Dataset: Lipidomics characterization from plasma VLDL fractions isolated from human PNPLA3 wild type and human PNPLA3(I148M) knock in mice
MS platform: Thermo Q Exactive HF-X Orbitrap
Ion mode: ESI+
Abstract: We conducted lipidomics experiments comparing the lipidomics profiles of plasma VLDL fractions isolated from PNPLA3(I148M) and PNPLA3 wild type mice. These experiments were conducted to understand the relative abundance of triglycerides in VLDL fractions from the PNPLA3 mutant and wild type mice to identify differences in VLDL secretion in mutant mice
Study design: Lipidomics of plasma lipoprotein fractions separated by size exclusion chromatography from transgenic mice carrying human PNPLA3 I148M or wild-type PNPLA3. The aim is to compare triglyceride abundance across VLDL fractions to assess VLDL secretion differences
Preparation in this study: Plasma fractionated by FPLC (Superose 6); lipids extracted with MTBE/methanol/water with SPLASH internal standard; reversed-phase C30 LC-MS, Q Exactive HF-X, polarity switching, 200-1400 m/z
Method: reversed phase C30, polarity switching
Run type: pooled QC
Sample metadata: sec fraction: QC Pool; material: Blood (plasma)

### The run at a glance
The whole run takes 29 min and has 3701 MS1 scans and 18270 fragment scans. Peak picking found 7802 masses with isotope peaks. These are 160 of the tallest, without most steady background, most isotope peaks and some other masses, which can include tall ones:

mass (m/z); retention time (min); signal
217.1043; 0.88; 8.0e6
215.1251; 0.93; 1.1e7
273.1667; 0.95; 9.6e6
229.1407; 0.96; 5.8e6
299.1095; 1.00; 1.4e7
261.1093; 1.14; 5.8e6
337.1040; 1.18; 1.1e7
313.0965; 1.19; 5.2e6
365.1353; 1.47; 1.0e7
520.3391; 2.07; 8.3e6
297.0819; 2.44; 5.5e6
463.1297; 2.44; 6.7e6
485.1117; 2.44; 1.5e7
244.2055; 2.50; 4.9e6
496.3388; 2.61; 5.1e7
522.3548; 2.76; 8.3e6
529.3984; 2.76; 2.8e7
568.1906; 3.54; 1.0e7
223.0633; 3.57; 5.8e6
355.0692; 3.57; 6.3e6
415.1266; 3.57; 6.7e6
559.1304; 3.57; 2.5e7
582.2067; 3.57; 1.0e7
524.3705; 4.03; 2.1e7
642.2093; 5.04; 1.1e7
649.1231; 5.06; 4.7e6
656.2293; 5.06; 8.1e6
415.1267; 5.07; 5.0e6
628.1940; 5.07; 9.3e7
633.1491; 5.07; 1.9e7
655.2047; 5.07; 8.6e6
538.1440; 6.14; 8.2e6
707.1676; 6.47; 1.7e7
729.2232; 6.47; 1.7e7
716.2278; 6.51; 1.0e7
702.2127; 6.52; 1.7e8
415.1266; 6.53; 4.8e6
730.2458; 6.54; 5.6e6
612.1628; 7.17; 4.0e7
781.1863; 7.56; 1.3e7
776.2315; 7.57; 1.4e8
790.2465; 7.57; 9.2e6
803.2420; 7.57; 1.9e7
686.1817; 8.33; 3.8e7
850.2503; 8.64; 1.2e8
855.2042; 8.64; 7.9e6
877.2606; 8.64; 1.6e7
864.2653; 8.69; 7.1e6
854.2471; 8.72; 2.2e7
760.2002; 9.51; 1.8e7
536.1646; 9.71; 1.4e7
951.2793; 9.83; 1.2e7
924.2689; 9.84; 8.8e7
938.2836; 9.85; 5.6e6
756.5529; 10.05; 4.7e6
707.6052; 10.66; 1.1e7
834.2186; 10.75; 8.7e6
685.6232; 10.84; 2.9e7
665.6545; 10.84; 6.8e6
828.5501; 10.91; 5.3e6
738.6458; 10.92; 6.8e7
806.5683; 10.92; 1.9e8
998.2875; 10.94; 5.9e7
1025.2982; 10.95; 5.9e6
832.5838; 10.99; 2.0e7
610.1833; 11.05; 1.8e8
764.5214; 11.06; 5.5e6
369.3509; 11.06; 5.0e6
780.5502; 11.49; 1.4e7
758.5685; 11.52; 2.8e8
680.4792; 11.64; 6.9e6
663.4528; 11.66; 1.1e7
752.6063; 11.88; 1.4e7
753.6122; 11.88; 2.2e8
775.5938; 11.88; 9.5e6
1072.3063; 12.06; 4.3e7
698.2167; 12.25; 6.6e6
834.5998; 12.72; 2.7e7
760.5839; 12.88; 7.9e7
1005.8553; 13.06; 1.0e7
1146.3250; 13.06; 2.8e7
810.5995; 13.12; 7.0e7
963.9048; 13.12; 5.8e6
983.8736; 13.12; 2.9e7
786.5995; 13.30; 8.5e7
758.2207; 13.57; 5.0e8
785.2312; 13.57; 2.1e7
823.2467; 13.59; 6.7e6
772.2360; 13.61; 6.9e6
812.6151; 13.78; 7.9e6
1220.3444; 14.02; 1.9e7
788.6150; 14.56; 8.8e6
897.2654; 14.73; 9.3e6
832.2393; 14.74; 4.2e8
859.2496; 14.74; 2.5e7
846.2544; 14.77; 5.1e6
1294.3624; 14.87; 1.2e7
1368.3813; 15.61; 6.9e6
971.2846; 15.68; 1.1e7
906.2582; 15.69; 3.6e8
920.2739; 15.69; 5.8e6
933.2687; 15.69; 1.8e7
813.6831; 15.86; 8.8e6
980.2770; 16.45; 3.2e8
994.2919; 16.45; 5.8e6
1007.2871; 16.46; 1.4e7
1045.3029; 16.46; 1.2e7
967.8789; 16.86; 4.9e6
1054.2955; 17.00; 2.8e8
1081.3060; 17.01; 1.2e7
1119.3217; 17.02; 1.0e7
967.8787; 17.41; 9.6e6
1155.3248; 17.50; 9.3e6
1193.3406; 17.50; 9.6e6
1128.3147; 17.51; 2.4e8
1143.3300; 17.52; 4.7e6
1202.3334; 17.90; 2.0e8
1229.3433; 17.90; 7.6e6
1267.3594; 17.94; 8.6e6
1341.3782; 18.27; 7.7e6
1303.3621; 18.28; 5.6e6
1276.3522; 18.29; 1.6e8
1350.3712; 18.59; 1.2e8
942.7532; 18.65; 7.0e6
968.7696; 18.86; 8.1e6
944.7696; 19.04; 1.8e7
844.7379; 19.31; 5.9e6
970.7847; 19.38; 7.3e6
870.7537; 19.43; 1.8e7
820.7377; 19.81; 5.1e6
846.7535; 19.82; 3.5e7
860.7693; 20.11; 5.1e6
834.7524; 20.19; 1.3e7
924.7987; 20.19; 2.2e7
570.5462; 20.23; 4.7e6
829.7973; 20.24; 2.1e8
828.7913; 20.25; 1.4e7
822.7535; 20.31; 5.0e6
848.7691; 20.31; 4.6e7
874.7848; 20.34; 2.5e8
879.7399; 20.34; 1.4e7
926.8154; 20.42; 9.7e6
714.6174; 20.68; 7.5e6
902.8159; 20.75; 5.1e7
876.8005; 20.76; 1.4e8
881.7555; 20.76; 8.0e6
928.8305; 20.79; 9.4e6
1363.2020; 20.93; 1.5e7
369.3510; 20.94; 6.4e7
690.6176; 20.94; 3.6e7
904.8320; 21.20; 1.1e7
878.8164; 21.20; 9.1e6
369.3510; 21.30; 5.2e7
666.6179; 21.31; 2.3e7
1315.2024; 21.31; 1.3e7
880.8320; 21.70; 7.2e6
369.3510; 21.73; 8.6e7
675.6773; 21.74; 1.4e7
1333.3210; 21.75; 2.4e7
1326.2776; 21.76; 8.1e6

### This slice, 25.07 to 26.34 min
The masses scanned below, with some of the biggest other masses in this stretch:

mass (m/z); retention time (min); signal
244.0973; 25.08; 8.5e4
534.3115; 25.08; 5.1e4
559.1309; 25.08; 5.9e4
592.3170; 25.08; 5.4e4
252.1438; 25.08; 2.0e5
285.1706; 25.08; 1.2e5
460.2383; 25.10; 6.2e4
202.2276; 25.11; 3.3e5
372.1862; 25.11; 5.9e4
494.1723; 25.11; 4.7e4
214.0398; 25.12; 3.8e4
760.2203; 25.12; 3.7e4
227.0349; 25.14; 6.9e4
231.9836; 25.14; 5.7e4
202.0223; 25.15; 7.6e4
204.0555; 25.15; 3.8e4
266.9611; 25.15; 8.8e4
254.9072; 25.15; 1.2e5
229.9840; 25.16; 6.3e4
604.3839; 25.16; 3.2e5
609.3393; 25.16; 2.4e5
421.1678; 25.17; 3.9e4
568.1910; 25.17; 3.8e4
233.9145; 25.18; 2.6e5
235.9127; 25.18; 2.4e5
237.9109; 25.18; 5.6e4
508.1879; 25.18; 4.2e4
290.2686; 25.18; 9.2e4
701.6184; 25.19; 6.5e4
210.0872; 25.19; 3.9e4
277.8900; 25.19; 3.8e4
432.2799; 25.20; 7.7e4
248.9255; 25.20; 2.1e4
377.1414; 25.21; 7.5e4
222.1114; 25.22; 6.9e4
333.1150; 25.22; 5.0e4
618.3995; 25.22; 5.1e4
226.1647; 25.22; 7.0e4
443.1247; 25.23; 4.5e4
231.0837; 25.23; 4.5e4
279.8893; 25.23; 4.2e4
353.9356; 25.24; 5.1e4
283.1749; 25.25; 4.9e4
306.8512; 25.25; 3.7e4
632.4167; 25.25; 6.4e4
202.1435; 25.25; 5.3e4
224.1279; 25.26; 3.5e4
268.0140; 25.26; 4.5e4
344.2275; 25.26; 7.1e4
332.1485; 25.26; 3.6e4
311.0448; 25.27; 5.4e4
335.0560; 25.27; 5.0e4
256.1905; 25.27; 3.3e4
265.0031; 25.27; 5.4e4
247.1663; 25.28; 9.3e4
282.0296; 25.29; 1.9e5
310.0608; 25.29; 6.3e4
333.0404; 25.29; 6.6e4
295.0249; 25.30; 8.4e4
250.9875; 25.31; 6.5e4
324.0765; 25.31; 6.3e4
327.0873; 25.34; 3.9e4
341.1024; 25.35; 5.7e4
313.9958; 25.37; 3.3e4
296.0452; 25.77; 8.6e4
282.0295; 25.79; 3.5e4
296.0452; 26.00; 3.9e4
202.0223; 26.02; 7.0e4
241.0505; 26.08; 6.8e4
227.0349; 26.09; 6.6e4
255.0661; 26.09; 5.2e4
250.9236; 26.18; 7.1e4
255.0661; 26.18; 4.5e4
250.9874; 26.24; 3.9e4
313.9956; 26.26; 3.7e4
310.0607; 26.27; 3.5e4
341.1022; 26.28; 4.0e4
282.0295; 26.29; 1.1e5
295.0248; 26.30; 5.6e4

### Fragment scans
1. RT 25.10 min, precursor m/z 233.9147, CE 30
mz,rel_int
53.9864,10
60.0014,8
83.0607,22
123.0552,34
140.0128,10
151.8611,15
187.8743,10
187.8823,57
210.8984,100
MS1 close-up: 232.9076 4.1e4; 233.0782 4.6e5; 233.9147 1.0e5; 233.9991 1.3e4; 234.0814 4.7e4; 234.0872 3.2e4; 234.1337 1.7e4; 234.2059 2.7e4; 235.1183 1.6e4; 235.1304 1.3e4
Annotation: Reads as inorganic or metal-containing ion. The spectrum may be mixed.

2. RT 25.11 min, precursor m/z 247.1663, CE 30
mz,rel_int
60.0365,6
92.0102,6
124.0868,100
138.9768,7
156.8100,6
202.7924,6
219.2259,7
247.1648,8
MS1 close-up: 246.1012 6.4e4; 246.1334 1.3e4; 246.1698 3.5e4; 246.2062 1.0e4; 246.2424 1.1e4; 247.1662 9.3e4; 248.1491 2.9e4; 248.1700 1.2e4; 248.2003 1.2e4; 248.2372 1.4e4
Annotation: The ion at 124.0868 would be the monomer if this is a proton-bound dimer. Fragments with one fitting formula: 124.0868 C6H10N3+. Formula candidates: C12H19N6+, score 0.32.

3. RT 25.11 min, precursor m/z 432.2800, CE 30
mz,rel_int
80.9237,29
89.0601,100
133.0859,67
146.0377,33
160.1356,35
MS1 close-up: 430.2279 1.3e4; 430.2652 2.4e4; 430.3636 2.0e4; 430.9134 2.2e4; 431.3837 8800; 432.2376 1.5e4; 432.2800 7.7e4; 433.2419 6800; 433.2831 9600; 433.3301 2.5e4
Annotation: Assigned ions: 133.0859 C6H13O3+, 89.0601 C4H9O2+. Composition C18H42NO10+; not identified further.

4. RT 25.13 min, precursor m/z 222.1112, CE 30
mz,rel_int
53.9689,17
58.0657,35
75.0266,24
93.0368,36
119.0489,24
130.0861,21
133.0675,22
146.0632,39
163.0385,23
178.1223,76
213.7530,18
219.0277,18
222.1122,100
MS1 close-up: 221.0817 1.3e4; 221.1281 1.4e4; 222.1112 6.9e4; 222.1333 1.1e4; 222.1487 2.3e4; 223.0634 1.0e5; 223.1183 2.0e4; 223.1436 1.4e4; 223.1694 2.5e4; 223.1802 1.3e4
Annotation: Mass differences fit CO2 to 178.1223, C3H9N to 163.0385. Fragments with one fitting formula: 130.0861 C6H12NO2+, 119.0489 C8H7O+.

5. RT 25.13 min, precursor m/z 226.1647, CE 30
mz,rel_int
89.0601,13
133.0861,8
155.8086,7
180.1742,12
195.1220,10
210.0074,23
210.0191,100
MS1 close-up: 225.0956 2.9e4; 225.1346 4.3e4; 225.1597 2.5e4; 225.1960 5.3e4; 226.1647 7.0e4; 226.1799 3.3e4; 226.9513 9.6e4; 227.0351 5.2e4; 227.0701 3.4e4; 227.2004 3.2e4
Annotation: Ion formula probably C9H24NO5+. This spectrum alone may not be enough to confirm it. Some main peaks are unassigned, so the spectrum may be mixed. The spectrum may be mixed.

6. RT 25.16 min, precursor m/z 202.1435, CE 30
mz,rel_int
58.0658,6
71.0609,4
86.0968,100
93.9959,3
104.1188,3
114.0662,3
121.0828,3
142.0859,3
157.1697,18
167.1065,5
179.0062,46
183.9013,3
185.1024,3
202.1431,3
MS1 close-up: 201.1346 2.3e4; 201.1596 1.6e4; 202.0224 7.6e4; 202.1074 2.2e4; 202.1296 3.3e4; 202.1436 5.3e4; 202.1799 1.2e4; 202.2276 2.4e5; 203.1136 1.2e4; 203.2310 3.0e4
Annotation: Composition C10H20NO3+; not identified further.

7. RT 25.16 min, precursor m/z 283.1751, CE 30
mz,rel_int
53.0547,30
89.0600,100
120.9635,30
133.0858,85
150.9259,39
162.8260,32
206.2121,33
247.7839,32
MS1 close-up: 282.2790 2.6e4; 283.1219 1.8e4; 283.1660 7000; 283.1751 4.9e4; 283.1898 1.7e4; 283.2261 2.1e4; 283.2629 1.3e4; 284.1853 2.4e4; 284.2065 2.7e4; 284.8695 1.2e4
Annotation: Tentatively Hexaethylene glycol, OCCOCCOCCOCCOCCOCCO (C12H26O7, [M+H]+). Some main peaks are unassigned, so the spectrum may be mixed. The spectrum may be mixed.

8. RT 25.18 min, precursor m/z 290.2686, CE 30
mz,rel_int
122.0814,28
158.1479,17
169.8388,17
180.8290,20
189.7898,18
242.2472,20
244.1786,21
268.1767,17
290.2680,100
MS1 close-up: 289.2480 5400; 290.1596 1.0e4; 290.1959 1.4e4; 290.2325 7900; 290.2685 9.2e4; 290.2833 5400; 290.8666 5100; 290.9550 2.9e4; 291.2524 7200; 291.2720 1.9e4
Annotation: Fragment formulas: 242.2472 C15H32NO+, 122.0814 C4H12NO3+. Ion formula probably C16H36NO3+.

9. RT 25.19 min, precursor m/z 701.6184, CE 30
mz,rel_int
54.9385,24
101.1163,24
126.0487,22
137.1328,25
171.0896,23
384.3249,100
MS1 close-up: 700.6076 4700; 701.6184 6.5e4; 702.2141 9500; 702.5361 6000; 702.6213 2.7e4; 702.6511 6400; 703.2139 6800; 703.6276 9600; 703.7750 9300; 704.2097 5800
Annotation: Ion formula probably C44H81N2O4+.
Chance of each structure for C44H80N2O4 [M+H]+: CCCCCCC(O)CCCCCCCCCCC(=O)NCc1cccc(CNC(=O)CCCCCCCCCCC(O)CCCCCC)c1 (0.39); not listed (0.61)

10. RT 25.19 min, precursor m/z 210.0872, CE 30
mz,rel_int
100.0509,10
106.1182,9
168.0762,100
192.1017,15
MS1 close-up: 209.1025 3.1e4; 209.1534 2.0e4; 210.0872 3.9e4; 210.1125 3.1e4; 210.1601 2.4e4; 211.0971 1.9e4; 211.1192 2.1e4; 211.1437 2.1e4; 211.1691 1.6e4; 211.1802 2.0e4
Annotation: Mass differences fit C2H2O to 168.0762. Assigned product ions: 168.0762 C7H10N3O2+, 100.0509 C3H6N3O+. Ion formula probably C9H12N3O3+. The spectrum may be mixed.

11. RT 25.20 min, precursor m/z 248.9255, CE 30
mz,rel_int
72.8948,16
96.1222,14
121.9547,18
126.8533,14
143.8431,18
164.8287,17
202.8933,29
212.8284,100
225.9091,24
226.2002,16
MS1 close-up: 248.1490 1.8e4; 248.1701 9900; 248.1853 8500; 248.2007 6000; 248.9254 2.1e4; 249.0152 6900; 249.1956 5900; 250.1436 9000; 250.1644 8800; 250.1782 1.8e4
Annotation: Reads as inorganic or metal-containing ion. The spectrum may be mixed.

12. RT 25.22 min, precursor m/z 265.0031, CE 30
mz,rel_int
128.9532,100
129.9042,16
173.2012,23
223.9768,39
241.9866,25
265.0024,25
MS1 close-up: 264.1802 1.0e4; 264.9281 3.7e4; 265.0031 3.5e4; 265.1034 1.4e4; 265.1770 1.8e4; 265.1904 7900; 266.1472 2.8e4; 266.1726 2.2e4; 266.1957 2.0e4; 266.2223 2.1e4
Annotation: Reads as inorganic or metal-containing ion. The spectrum may be mixed.

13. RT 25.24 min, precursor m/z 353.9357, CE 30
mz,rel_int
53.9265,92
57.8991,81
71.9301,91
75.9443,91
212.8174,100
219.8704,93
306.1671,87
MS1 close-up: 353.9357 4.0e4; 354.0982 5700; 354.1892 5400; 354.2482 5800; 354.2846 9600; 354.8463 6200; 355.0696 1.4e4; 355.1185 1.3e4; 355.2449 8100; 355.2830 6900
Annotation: Reads as inorganic or metal-containing ion.

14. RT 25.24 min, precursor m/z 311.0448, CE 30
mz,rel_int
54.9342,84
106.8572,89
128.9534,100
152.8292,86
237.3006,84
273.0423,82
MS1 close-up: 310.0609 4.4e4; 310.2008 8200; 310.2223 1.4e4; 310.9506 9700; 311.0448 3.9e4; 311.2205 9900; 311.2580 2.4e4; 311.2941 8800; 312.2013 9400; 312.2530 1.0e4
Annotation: Reads as inorganic or metal-containing ion. The spectrum may be mixed.

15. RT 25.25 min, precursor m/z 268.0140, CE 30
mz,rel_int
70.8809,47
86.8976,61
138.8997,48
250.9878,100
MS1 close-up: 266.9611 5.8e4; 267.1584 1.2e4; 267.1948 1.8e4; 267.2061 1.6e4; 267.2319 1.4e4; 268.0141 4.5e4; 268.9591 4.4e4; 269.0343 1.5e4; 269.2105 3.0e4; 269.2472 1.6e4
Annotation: Reads as inorganic or metal-containing ion. The spectrum may be mixed.

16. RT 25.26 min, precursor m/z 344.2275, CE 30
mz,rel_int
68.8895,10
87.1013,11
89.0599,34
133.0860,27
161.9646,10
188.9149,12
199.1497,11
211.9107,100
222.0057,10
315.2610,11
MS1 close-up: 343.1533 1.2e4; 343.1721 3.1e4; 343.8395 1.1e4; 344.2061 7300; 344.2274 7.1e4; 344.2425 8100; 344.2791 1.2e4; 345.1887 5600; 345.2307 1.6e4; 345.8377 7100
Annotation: Ion formula probably C14H34NO8+. A better scan would help confirm this. Some main peaks are unassigned, so the spectrum may be mixed.

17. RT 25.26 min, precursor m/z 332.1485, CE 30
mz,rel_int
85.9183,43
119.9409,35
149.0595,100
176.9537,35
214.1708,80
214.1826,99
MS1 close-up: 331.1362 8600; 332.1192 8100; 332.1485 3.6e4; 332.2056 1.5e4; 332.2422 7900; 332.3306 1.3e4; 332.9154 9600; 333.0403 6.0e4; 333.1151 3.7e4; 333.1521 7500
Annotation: Ion formula probably C18H22NO5+. A better scan would help confirm this. Some main peaks are unassigned, so the spectrum may be mixed. The spectrum may be mixed.

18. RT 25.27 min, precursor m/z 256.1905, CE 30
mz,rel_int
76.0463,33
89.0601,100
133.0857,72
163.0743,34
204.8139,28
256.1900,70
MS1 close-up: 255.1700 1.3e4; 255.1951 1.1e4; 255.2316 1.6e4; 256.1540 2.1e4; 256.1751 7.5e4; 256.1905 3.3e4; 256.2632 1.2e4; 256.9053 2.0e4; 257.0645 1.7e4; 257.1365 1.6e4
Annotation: Ion formula probably C14H26NO3+. The spectrum may be mixed.

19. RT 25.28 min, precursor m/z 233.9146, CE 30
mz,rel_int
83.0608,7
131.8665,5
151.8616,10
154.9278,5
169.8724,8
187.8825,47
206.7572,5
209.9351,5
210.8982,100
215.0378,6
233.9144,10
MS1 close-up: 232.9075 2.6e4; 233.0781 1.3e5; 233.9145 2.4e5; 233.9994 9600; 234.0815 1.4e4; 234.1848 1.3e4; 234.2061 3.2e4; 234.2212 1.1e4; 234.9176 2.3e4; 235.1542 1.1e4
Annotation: Reads as inorganic or metal-containing ion.

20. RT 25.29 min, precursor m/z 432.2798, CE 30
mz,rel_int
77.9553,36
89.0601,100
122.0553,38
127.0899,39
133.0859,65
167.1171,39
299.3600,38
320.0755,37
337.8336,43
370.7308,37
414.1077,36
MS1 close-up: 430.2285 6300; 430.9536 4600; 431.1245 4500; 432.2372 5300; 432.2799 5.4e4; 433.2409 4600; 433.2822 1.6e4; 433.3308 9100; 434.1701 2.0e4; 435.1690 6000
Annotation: Ion formula probably C18H42NO10+. A better scan would help confirm this. Some main peaks are unassigned, so the spectrum may be mixed.

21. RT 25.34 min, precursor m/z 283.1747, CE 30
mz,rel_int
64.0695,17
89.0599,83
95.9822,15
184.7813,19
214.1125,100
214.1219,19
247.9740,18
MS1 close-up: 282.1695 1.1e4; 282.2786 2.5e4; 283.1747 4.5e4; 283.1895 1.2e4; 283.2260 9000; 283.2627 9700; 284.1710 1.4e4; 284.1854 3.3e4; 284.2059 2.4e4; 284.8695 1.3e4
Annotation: Ion formula probably C12H27O7+. Some main peaks are unassigned, so the spectrum may be mixed. The spectrum may be mixed.

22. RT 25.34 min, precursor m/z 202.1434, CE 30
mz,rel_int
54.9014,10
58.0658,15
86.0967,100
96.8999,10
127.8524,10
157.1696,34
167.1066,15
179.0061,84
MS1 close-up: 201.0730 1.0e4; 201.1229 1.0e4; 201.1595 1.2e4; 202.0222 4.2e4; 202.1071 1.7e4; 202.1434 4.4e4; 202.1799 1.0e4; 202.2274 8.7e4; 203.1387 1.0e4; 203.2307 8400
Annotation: Peaks explained: 167.1066 C10H15O2+, 86.0967 C5H12N+, 58.0658 C3H8N+. Composition C10H20NO3+; not identified further.

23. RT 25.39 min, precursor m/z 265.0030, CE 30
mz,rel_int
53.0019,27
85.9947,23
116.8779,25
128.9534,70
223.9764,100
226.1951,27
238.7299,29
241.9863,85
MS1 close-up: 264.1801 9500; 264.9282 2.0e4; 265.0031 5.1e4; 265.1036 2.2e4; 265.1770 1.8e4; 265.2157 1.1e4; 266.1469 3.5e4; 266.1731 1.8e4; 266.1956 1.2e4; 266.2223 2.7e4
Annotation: Reads as inorganic or metal-containing ion. The spectrum may be mixed.

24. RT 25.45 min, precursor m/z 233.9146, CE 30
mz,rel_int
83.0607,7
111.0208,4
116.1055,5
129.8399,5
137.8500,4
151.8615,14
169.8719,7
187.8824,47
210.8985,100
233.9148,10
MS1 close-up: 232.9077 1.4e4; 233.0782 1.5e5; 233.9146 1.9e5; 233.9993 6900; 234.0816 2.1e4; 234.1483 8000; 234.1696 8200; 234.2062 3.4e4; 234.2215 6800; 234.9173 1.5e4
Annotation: Reads as inorganic or metal-containing ion.

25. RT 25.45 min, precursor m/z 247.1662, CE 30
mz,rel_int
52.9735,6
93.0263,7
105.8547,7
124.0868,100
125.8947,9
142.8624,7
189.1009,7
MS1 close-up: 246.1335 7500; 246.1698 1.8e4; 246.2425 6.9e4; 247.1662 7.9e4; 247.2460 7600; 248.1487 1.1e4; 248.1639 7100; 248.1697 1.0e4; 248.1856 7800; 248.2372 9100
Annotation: The ion at 124.0868 would be the monomer if this is a proton-bound dimer. Fragments with one fitting formula: 124.0868 C6H10N3+. Formula candidates: C12H19N6+, score 0.27.

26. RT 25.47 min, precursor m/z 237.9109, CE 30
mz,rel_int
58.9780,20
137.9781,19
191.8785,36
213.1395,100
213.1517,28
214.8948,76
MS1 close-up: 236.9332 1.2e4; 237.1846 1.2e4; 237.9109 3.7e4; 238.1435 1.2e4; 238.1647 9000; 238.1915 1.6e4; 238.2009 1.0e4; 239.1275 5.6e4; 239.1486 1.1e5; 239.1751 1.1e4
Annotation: Reads as inorganic or metal-containing ion. The spectrum may be mixed.

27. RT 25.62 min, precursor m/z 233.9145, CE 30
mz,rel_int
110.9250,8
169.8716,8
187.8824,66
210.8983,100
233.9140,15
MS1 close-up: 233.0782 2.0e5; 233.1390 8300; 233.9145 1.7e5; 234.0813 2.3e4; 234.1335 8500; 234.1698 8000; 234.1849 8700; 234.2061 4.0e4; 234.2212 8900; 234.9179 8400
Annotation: Reads as inorganic or metal-containing ion.

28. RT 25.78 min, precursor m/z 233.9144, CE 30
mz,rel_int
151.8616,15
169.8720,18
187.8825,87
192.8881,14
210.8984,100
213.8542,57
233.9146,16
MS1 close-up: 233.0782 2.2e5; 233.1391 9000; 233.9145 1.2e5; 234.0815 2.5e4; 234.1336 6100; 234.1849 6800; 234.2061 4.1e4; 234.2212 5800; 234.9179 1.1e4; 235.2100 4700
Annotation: Reads as inorganic or metal-containing ion.

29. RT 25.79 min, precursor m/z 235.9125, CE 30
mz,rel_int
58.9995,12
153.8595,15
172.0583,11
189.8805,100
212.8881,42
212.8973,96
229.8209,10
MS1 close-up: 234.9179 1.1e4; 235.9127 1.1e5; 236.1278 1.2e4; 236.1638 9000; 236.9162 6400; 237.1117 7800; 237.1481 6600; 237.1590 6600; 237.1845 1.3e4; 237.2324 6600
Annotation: Reads as inorganic or metal-containing ion.

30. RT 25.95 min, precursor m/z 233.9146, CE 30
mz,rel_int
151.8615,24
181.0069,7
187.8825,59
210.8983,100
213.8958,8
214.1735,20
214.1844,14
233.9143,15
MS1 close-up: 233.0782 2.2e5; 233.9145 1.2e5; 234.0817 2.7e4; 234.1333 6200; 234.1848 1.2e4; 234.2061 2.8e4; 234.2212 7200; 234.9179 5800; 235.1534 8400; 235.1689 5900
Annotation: Reads as inorganic or metal-containing ion.

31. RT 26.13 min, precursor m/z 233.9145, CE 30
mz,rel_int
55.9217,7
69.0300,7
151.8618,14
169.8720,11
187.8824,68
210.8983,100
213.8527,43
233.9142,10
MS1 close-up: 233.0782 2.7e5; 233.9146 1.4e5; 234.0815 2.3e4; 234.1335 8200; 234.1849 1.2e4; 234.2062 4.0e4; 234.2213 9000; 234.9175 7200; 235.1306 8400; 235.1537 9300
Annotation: Reads as inorganic or metal-containing ion.

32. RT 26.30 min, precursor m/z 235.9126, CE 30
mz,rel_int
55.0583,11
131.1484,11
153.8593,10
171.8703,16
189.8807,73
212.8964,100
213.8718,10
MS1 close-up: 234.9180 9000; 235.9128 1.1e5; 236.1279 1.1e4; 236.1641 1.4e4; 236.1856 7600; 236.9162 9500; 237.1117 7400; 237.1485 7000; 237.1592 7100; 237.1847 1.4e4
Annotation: Reads as inorganic or metal-containing ion.

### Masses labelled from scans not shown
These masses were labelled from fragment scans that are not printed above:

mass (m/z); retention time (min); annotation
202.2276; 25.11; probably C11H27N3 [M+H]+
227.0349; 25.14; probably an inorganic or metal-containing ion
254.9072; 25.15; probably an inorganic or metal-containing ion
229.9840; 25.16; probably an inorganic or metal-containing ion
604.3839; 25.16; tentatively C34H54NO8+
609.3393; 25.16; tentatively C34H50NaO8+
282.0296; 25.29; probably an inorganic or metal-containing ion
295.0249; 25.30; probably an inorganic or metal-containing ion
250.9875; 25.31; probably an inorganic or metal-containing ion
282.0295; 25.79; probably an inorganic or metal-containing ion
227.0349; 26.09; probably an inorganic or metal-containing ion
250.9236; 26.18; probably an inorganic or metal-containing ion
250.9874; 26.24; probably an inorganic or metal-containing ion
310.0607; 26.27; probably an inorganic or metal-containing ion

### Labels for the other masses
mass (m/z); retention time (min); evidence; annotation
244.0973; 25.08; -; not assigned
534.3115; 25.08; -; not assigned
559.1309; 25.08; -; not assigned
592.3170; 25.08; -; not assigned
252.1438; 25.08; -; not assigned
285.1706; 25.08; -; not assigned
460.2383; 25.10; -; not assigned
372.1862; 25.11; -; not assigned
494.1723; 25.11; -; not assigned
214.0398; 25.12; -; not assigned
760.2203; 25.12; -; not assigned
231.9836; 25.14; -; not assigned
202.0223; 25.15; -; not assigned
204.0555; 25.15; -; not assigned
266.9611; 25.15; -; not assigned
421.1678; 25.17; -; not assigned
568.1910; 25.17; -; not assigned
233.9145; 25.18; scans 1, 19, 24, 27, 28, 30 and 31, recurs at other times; probably an inorganic or metal-containing ion (perhaps background, or a peak's tail)
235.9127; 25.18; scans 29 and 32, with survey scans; probably an isotope peak of 233.9145
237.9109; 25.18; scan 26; probably an inorganic or metal-containing ion
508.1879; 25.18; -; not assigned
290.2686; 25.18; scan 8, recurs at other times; tentatively C16H36NO3+ (perhaps background, or a peak's tail)
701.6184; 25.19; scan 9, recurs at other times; tentatively C44H81N2O4+ (perhaps background, or a peak's tail)
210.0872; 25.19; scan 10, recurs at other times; tentatively C9H12N3O3+ (the spectrum may be mixed) (perhaps background, or a peak's tail)
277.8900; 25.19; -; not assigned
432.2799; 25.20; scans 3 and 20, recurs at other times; C18H42NO10+ (perhaps background, or a peak's tail)
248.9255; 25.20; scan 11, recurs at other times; probably an inorganic or metal-containing ion (perhaps background, or a peak's tail)
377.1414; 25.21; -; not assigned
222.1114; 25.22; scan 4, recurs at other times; not assigned (perhaps background, or a peak's tail)
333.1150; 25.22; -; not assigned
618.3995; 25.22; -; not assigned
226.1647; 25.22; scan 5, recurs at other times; tentatively C9H24NO5+ (the spectrum may be mixed) (perhaps background, or a peak's tail)
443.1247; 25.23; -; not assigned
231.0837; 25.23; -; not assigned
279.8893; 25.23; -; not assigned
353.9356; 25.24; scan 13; probably an inorganic or metal-containing ion
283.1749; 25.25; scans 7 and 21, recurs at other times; tentatively Hexaethylene glycol, C12H26O7 [M+H]+ (the spectrum may be mixed), usually a lab contaminant (perhaps background, or a peak's tail)
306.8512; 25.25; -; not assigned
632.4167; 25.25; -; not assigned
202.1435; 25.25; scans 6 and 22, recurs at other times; C10H20NO3+ (perhaps background, or a peak's tail)
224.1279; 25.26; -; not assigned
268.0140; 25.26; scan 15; probably an inorganic or metal-containing ion
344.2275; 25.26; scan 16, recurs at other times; tentatively C14H34NO8+ (the spectrum may be mixed) (perhaps background, or a peak's tail)
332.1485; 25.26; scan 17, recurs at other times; tentatively C18H22NO5+ (the spectrum may be mixed) (perhaps background, or a peak's tail)
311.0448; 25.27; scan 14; probably an inorganic or metal-containing ion
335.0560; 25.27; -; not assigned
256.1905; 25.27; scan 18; tentatively C14H26NO3+ (the spectrum may be mixed)
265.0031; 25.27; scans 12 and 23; probably an inorganic or metal-containing ion
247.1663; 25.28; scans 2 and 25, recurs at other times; not assigned (perhaps background, or a peak's tail)
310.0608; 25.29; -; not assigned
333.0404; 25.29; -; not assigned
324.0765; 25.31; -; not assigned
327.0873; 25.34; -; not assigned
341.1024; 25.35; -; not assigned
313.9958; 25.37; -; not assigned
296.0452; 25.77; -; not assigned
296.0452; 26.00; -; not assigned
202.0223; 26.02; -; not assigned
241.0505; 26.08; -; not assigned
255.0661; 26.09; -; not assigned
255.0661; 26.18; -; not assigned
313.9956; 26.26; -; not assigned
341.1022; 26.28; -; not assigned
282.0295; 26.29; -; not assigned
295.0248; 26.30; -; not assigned